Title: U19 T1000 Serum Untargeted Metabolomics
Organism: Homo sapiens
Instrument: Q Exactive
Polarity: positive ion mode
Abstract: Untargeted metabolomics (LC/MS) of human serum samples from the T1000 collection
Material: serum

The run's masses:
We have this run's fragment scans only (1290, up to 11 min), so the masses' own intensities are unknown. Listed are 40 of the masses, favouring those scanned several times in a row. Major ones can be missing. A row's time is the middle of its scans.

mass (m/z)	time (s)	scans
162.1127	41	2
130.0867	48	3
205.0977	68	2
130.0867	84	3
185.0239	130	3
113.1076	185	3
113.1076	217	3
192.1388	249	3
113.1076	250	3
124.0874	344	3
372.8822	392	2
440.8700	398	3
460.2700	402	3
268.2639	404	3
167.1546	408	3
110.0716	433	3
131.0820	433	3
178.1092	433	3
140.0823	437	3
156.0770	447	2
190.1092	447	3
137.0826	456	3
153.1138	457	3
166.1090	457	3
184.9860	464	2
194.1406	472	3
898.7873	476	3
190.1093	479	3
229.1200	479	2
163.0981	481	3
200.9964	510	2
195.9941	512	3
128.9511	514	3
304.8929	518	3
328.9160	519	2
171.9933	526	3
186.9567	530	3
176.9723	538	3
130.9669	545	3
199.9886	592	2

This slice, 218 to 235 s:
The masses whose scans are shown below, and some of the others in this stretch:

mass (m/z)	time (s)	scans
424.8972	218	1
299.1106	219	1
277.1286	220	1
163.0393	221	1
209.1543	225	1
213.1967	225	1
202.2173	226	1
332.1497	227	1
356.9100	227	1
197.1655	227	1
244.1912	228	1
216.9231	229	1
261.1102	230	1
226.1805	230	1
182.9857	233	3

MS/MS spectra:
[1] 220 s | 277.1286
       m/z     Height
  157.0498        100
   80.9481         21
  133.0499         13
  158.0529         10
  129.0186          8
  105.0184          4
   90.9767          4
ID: [M+H]+ of C12H20O7, probably Triethyl citrate, CCOC(=O)CC(O)(CC(=O)OCC)C(=O)OCC. Confidence 0.75. Class: Carboxylic acids and derivatives.
Fragment ions: 105.0184: C3H5O4+ | 129.0186: C5H5O4+ | 133.0499: C5H9O4+ | 157.0498: C7H9O4+
Ranked candidates for C12H20O7 [M+H]+: Triethyl citrate, CCOC(=O)CC(O)(CC(=O)OCC)C(=O)OCC (0.75) | not listed (0.25)

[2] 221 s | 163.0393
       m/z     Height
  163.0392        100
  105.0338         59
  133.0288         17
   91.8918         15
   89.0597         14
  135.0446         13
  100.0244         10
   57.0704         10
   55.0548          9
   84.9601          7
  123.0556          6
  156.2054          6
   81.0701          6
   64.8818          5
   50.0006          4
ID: C9H7O3+; most likely C9H6O3 as [M+H]+. No structure assigned. Confidence 0.72.
Fragment ions: 105.0338: C7H5O+ loss of C2H2O2 | 133.0288: C8H5O2+ loss of CH2O | 135.0446: C8H7O2+ loss of CO | 163.0392: C9H7O3+ (precursor)

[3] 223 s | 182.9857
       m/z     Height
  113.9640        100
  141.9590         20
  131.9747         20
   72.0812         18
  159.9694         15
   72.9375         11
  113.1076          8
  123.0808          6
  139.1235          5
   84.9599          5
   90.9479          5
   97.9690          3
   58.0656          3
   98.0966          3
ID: Reads as inorganic or metal-containing ion. Confidence 0.80.

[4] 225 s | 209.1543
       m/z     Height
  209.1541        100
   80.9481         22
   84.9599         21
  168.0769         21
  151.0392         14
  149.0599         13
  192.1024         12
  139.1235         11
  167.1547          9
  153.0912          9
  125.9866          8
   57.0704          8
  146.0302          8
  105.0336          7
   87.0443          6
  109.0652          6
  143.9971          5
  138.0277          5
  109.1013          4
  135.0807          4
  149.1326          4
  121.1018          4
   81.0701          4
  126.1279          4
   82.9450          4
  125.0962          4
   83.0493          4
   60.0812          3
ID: Tentative composition C13H21O2+. This scan alone may not settle the call. Much of the strong signal is not assigned to this ion.

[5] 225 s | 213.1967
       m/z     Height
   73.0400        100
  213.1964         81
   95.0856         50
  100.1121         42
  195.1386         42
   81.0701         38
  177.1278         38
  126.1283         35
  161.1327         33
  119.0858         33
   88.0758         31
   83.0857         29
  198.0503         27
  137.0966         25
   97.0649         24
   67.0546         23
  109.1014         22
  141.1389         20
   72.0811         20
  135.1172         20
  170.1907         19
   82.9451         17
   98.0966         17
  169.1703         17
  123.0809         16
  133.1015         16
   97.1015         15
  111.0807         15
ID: C12H25N2O+; most likely C12H24N2O as [M+H]+. No structure assigned. Confidence 0.84.
Fragment ions: 67.0546: C5H7+ | 72.0811: C4H10N+ | 73.0400: C2H5N2O+ | 81.0701: C6H9+ | 83.0857: C6H11+ | 88.0758: C4H10NO+ | 95.0856: C7H11+ | 97.0649: C6H9O+ | 97.1015: C7H13+ | 98.0966: C6H12N+ | 100.1121: C6H14N+ | 109.1014: C8H13+ | 111.0807: C7H11O+ | 126.1283: C8H16N+ loss of C4H9NO | 135.1172: C10H15+ | 141.1389: C8H17N2+ loss of C4H8O | 169.1703: C10H21N2+ loss of C2H4O | 170.1907: C11H24N+ loss of HNCO | 213.1964: C12H25N2O+ (precursor)

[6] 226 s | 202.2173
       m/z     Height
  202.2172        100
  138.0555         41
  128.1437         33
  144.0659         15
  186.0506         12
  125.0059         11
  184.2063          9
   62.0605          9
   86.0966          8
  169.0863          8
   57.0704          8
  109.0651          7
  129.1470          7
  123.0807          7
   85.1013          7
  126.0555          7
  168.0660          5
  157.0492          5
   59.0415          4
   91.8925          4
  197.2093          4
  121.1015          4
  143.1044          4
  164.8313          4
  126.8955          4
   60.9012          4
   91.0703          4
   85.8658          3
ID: Tentative composition C12H28NO+.

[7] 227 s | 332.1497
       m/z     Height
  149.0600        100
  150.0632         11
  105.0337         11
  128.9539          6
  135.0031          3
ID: Tentative composition C18H22NO5+. Another ion of the same compound would help confirm this. Confidence 0.80.
Fragment ions: 105.0337: C7H5O+ | 149.0600: C9H9O2+

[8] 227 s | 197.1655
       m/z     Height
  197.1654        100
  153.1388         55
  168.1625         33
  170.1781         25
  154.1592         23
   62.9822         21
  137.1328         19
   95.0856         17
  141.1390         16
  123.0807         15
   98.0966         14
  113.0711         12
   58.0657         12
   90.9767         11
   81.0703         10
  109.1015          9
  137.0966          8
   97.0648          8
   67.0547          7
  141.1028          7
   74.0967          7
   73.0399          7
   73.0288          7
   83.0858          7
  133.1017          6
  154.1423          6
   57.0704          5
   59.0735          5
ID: Tentative composition C11H21N2O+. Confidence 0.66.
Fragment ions: 57.0704: C4H9+ | 58.0657: C3H8N+ | 67.0547: C5H7+ | 73.0399: C2H5N2O+ | 74.0967: C4H12N+ | 81.0703: C6H9+ | 83.0858: C6H11+ | 95.0856: C7H11+ | 97.0648: C6H9O+ | 98.0966: C6H12N+ loss of C5H9NO | 109.1015: C8H13+ loss of C3H8N2O | 113.0711: C5H9N2O+ loss of C6H12 | 123.0807: C8H11O+ loss of C3H10N2 | 133.1017: C10H13+ | 137.0966: C9H13O+ loss of C2H8N2 | 137.1328: C10H17+ loss of CH4N2O | 141.1028: C7H13N2O+ loss of C4H8 | 141.1390: C8H17N2+ loss of C3H4O | 153.1388: C9H17N2+ loss of C2H4O | 154.1592: C10H20N+ loss of HNCO | 197.1654: C11H21N2O+ (precursor)
Ranked candidates for C11H20N2O [M+H]+: CC(C)=CCCC(C)=CCNC(N)=O (in silico) (0.10) | not listed (0.90)

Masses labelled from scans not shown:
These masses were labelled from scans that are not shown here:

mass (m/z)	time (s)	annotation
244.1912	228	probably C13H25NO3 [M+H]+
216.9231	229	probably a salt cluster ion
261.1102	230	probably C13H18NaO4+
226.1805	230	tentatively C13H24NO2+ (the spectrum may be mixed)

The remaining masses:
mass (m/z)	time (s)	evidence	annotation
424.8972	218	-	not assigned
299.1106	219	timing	probably [M+Na]+ of the molecule that gives 277.1286 (likely Triethyl citrate), usually a lab contaminant
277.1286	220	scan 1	likely Triethyl citrate, C12H20O7 [M+H]+, usually a lab contaminant
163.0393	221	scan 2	probably C9H6O3 [M+H]+
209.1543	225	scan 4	tentatively C13H21O2+ (the spectrum may be mixed)
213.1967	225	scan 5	probably C12H24N2O [M+H]+
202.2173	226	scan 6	tentatively C12H28NO+
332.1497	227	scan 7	tentatively C18H22NO5+
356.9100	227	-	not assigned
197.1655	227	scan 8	tentatively C11H21N2O+
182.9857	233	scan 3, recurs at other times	probably an inorganic or metal-containing ion (perhaps background, or a peak's tail)

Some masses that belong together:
- At 220 s, 2 masses probably come from one molecule, likely Triethyl citrate (C12H20O7), usually a lab contaminant: 277.1286 [M+H]+ and 299.1106 [M+Na]+.